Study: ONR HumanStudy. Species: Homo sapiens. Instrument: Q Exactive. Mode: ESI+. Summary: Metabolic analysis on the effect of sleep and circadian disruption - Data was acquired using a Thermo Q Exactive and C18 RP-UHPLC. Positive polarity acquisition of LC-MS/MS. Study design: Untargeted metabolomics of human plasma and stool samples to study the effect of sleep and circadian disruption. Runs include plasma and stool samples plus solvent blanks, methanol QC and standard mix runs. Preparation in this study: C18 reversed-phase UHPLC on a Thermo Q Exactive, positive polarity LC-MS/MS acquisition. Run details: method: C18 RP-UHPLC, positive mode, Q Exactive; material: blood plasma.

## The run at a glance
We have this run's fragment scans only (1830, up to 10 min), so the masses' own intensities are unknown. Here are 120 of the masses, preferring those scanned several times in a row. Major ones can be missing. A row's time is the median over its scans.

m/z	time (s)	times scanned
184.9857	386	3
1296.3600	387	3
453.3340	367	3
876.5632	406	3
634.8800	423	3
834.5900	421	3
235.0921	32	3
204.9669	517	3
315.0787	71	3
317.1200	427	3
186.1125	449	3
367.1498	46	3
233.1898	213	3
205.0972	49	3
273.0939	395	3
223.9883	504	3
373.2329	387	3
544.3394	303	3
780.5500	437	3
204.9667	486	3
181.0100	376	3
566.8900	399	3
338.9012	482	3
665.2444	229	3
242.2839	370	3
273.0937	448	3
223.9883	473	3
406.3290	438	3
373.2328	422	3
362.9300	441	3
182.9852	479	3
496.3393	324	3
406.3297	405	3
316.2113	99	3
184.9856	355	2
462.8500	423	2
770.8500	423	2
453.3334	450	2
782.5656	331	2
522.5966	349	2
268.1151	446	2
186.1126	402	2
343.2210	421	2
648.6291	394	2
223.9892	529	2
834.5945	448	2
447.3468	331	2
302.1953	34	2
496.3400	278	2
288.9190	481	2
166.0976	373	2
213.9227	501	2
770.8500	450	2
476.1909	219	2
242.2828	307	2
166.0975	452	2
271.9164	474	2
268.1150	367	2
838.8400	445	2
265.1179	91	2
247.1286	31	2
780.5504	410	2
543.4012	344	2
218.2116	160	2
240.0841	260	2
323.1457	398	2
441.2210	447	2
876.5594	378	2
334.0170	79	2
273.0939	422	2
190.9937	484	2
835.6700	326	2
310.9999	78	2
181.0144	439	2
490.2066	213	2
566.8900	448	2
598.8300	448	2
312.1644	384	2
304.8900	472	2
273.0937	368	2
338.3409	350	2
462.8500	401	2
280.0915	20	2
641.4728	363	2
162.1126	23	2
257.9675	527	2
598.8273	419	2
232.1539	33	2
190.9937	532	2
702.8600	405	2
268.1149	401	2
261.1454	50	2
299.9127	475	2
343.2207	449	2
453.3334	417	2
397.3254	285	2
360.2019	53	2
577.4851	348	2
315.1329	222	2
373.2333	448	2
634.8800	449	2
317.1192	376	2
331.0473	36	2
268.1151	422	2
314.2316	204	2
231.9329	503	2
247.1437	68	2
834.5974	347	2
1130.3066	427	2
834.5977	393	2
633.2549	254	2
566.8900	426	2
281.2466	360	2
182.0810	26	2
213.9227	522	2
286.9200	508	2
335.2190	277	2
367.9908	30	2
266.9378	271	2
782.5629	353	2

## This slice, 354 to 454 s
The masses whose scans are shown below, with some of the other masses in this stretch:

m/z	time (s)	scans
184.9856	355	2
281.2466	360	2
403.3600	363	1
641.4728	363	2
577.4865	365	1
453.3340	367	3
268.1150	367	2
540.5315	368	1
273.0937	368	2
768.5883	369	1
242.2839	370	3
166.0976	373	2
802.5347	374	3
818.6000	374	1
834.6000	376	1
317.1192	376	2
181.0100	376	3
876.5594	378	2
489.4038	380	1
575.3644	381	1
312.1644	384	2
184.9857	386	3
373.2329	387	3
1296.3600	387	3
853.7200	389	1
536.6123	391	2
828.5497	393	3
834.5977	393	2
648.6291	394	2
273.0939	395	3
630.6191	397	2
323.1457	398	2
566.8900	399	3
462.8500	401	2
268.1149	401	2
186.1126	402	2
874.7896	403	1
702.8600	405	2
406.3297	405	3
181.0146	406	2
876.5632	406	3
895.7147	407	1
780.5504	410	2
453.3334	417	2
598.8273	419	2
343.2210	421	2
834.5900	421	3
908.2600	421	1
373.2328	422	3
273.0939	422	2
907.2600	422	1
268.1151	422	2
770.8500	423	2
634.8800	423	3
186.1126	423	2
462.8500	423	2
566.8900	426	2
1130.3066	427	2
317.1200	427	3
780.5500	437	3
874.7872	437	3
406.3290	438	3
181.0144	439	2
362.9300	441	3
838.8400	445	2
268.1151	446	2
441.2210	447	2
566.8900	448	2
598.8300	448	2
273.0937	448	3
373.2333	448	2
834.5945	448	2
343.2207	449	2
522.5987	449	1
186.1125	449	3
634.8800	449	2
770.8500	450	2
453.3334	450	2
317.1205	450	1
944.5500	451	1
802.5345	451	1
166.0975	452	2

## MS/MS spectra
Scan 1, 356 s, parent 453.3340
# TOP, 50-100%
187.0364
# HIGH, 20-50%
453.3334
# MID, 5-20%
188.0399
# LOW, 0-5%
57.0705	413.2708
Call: Ion C28H46NaO3+, likely [M+Na]+ of C28H46O3; structure open. Another ion of the same compound would help confirm this.
Assigned peaks:
453.3334 C28H46NaO3+ precursor
187.0364 C9H8NaO3+

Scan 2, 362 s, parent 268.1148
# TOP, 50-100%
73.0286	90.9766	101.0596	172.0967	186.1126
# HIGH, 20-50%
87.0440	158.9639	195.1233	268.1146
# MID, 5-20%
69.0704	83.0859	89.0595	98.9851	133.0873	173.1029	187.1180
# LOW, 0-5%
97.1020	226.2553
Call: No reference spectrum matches. No formula scored well. Small ions: 89.0595 C4H9O2+, 87.0440 C4H7O2+, 83.0859 C6H11+, 73.0286 C3H5O2+, 69.0704 C5H9+. Often a marker: 89.0595 (polyethylene glycol unit); isomers are possible.

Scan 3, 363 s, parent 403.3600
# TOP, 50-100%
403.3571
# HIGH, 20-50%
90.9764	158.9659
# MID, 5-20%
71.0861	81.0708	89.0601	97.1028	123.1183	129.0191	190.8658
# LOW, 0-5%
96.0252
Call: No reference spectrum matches. No formula scored well. Small ions: 129.0191 C5H5O4+, 89.0601 C4H9O2+, 81.0708 C6H9+, 71.0861 C5H11+.

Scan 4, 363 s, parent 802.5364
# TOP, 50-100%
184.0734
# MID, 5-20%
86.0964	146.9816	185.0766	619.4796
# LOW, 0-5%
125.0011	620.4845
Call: Ion formula probably C44H78NNaO8P+. Likely class: Glycerophospholipids.
Assigned peaks:
619.4796 C36H69NaO4P+
146.9816 C2H5NaO4P+
86.0964 C5H12N+

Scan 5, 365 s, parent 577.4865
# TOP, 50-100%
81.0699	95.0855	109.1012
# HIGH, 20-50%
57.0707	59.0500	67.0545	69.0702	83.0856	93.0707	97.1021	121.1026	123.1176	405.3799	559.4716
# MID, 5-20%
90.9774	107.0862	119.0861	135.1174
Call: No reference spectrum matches. No formula scored well. Small ions: 135.1174 C10H15+, 123.1176 C9H15+, 119.0861 C9H11+, 109.1012 C8H13+, 107.0862 C8H11+, 97.1021 C7H13+, 95.0855 C7H11+, 93.0707 C7H9+, 83.0856 C6H11+, 81.0699 C6H9+, 69.0702 C5H9+, 67.0545 C5H7+, 59.0500 C3H7O+, 57.0707 C4H9+.

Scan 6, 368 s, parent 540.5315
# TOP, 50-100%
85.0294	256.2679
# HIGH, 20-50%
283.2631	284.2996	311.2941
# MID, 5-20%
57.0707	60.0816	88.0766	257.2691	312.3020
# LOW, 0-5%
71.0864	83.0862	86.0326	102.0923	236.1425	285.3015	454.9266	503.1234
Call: Ion formula C34H70NO3+; adduct and structure open.
Assigned peaks:
311.2941 C20H39O2+
283.2631 C18H35O2+
102.0923 C5H12NO+
88.0766 C4H10NO+
85.0294 C4H5O2+
60.0816 C3H10N+
57.0707 C4H9+

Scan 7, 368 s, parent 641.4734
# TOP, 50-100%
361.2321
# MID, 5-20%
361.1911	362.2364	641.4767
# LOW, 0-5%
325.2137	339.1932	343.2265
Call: Ion formula probably C38H66NaO6+. Another ion of the same compound would help confirm this.

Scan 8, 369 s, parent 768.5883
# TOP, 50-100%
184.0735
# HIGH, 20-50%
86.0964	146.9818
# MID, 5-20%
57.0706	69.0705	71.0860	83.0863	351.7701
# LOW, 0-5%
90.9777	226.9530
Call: Probably PC O-36:4, C44H82NO7P, as [M+H]+.
Assigned peaks:
184.0735 C5H15NO4P+
86.0964 C5H12N+
83.0863 C6H11+
71.0860 C5H11+
69.0705 C5H9+
57.0706 C4H9+

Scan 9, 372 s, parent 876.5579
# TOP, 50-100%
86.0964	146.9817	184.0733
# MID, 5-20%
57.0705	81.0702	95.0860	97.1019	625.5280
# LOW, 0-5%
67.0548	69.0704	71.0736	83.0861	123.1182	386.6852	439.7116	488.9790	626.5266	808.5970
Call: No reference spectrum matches. No formula scored well. Small ions: 97.1019 C7H13+, 95.0860 C7H11+, 86.0964 C5H12N+, 81.0702 C6H9+, 57.0705 C4H9+.

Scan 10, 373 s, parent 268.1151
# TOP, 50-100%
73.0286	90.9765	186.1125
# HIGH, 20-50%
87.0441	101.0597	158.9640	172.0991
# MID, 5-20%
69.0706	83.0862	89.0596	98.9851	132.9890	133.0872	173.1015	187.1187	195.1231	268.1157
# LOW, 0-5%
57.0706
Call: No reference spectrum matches. No formula scored well. Small ions: 89.0596 C4H9O2+, 87.0441 C4H7O2+, 83.0862 C6H11+, 73.0286 C3H5O2+, 69.0706 C5H9+.

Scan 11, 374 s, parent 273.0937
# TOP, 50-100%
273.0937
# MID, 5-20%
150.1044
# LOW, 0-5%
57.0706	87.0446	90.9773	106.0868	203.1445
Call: Ion formula probably C10H18NaO7+. Another ion of the same compound would help confirm this.
Assigned peaks:
273.0937 C10H18NaO7+ precursor
87.0446 C4H7O2+
57.0706 C4H9+

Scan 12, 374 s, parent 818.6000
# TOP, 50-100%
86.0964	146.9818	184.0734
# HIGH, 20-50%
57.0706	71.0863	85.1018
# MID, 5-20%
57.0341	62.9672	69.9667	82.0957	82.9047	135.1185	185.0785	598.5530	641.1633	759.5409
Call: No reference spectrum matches. No formula scored well. Small ions: 86.0964 C5H12N+, 85.1018 C6H13+, 71.0863 C5H11+, 57.0706 C4H9+, 57.0341 C3H5O+.

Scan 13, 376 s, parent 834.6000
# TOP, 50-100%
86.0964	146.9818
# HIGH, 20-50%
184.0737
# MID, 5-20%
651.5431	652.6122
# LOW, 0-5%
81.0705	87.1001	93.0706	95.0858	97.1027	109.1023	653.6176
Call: Ion C46H86NNaO8P+, likely [M+Na]+ of C46H86NO8P; structure open.
Assigned peaks:
146.9818 C2H5NaO4P+
86.0964 C5H12N+

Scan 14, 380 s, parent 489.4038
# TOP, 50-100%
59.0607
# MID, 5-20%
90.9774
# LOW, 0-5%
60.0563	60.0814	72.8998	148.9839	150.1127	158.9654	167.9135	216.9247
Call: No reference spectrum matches. Candidate ion formulas, none certain: C30H53N2O3+, score 0.34. Small ions: 59.0607 C2H7N2+.

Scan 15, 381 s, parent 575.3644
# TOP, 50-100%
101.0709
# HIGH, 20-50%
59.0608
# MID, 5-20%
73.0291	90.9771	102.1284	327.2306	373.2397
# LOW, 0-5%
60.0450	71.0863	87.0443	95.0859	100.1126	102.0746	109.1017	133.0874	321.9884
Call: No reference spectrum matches. No formula scored well. Small ions: 102.1284 C6H16N+, 101.0709 C4H9N2O+, 73.0291 C3H5O2+, 59.0608 C2H7N2+.

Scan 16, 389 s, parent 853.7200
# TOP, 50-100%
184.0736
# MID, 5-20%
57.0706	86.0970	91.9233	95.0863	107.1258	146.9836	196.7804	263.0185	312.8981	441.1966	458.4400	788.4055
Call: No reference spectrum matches. No formula scored well. Small ions: 95.0863 C7H11+, 86.0970 C5H12N+, 57.0706 C4H9+.

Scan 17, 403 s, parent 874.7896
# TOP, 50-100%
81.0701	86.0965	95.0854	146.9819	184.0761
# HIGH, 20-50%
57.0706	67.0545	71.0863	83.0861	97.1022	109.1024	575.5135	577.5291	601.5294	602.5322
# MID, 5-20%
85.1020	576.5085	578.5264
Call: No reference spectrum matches. No formula scored well. Small ions: 97.1022 C7H13+, 95.0854 C7H11+, 86.0965 C5H12N+, 85.1020 C6H13+, 83.0861 C6H11+, 81.0701 C6H9+, 71.0863 C5H11+, 67.0545 C5H7+, 57.0706 C4H9+.

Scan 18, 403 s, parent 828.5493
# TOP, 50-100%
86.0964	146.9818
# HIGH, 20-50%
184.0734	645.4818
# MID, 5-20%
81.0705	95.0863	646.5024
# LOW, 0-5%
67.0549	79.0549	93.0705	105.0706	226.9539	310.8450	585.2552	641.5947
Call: Probably PC 38:6, C46H80NO8P, as [M+Na]+.
Assigned peaks:
146.9818 C2H5NaO4P+
105.0706 C8H9+
95.0863 C7H11+
86.0964 C5H12N+
81.0705 C6H9+

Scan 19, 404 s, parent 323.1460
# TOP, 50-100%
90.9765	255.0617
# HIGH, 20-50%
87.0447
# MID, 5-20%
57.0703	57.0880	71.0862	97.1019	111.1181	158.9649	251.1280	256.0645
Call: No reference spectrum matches. No formula scored well. Small ions: 97.1019 C7H13+, 87.0447 C4H7O2+, 71.0862 C5H11+, 57.0703 C4H9+.

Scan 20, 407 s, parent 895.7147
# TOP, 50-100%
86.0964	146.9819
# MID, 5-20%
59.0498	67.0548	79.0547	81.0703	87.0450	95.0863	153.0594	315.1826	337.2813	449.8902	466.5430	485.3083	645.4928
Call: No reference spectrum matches. No formula scored well. Small ions: 95.0863 C7H11+, 87.0450 C4H7O2+, 86.0964 C5H12N+, 81.0703 C6H9+, 79.0547 C6H7+, 67.0548 C5H7+, 59.0498 C3H7O+. Often a marker: 86.0964 (leucine or isoleucine immonium); isomers are possible.

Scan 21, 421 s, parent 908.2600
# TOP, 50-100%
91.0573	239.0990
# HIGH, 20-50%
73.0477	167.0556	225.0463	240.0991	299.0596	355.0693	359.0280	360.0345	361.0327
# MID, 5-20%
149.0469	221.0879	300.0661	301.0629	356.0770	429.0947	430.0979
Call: Reads as siloxane background ion.

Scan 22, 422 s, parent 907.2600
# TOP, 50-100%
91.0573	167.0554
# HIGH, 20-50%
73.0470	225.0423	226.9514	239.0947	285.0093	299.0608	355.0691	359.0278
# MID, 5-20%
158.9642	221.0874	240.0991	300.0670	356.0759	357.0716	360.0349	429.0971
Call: Reads as siloxane background ion.

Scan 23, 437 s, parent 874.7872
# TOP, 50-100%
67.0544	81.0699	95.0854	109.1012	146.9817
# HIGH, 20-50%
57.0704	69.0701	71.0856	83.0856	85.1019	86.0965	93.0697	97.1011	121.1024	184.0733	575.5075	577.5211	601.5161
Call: Level 4: C55H104NO6+.
Assigned peaks:
601.5161 C39H69O4+
577.5211 C37H69O4+
109.1012 C8H13+
97.1011 C7H13+
95.0854 C7H11+
93.0697 C7H9+
86.0965 C5H12N+
85.1019 C6H13+
83.0856 C6H11+
81.0699 C6H9+
71.0856 C5H11+
69.0701 C5H9+
67.0544 C5H7+
57.0704 C4H9+

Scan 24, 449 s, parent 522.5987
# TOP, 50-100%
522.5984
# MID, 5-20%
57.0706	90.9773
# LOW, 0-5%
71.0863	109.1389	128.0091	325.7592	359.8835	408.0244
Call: Ion formula probably C36H76N+.

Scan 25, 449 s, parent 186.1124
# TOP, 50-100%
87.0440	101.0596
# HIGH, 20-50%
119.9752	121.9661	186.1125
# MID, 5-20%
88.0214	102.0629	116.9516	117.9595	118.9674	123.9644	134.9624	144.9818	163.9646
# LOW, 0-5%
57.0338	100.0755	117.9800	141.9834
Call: Ion formula probably C9H16NO3+.
Assigned peaks:
186.1125 C9H16NO3+ precursor
101.0596 C5H9O2+
87.0440 C4H7O2+

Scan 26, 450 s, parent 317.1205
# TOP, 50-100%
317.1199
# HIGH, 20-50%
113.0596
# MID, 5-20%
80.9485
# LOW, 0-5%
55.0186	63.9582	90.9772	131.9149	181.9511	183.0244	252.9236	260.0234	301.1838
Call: Ion C12H22NaO8+, likely [M+Na]+ of C12H22O8; structure open. Another ion of the same compound would help confirm this.
Assigned peaks:
317.1199 C12H22NaO8+ precursor
113.0596 C6H9O2+
55.0186 C3H3O+

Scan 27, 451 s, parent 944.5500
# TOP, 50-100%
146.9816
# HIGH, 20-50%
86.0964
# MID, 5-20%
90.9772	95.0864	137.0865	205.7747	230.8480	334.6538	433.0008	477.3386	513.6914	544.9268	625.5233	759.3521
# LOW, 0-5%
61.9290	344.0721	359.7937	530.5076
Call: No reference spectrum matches. No formula scored well. Small ions: 95.0864 C7H11+, 86.0964 C5H12N+. Often a marker: 86.0964 (leucine or isoleucine immonium); isomers are possible.

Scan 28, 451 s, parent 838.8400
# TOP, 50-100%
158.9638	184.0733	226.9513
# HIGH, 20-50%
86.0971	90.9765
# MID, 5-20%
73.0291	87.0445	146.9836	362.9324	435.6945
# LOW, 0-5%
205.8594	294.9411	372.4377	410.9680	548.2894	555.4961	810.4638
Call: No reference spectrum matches. No formula scored well. Small ions: 87.0445 C4H7O2+, 86.0971 C5H12N+, 73.0291 C3H5O2+.

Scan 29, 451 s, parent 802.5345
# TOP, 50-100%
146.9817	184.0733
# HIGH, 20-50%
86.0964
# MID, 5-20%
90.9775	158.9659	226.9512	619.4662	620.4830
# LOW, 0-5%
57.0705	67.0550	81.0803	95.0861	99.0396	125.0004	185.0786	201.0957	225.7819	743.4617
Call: Ion formula probably C44H78NNaO8P+.
Assigned peaks:
743.4617 C41H69NaO8P+
146.9817 C2H5NaO4P+
86.0964 C5H12N+

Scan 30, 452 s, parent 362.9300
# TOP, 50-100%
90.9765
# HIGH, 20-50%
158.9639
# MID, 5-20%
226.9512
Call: Reads as salt cluster ion.

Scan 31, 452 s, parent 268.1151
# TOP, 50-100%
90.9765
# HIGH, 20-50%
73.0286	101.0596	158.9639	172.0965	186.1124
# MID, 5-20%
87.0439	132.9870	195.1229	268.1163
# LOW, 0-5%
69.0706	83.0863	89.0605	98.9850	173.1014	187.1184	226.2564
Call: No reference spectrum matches. No formula scored well. Small ions: 87.0439 C4H7O2+, 73.0286 C3H5O2+.

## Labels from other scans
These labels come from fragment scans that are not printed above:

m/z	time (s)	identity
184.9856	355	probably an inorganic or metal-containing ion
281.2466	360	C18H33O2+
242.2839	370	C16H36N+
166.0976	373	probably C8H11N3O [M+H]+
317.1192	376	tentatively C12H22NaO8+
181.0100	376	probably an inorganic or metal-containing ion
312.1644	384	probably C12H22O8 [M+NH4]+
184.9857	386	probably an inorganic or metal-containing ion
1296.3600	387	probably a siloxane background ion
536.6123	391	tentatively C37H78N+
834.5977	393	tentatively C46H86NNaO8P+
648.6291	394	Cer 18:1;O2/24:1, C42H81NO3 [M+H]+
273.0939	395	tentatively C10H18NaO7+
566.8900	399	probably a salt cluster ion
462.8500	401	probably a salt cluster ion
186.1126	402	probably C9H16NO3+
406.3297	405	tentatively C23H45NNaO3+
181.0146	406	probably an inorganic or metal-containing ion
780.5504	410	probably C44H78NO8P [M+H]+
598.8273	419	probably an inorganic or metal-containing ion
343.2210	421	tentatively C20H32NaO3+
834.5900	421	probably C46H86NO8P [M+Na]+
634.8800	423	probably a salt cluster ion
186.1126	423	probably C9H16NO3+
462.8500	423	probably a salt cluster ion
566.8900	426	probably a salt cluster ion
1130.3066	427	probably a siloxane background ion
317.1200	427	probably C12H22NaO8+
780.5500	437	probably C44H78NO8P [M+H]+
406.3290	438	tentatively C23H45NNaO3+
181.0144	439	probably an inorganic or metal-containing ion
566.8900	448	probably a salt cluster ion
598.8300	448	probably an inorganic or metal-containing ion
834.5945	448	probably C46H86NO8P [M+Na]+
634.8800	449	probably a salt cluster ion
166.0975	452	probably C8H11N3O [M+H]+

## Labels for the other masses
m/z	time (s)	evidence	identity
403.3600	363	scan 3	unlabelled
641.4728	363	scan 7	tentatively C38H66NaO6+
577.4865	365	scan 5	unlabelled
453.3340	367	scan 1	probably C28H46O3 [M+Na]+
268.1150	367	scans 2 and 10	unlabelled
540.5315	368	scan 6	C34H70NO3+
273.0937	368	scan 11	tentatively C10H18NaO7+
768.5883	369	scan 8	likely PC O-36:4, C44H82NO7P [M+H]+
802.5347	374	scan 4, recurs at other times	tentatively C44H78NNaO8P+ (perhaps background, or a peak's tail)
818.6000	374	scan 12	unlabelled
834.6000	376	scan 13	probably C46H86NO8P [M+Na]+
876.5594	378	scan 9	unlabelled
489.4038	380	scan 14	unlabelled
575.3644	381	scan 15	unlabelled
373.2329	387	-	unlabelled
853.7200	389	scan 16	unlabelled
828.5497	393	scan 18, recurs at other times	likely PC 38:6, C46H80NO8P [M+Na]+ (perhaps background, or a peak's tail)
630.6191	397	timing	probably [M+H-H2O]+ of the molecule that gives 648.6291 (Cer 18:1;O2/24:1)
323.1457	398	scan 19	unlabelled
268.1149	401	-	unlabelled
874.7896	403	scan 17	unlabelled
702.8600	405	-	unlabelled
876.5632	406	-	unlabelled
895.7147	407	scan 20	unlabelled
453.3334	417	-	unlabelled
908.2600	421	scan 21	probably a siloxane background ion
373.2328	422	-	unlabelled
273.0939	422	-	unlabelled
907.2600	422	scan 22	probably a siloxane background ion
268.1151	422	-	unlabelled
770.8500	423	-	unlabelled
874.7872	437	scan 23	C55H104NO6+
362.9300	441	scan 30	probably a salt cluster ion
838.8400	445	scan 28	unlabelled
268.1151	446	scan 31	unlabelled
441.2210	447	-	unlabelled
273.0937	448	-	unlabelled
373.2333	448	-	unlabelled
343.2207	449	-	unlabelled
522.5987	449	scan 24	tentatively C36H76N+
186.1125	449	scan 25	tentatively C9H16NO3+
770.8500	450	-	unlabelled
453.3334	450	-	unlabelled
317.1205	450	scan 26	probably C12H22O8 [M+Na]+
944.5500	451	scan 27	unlabelled
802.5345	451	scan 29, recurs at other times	tentatively C44H78NNaO8P+ (perhaps background, or a peak's tail)

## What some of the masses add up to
- At 394 s, 2 masses probably come from one molecule, Cer 18:1;O2/24:1 (C42H81NO3): 648.6291 [M+H]+ and 630.6191 [M+H-H2O]+.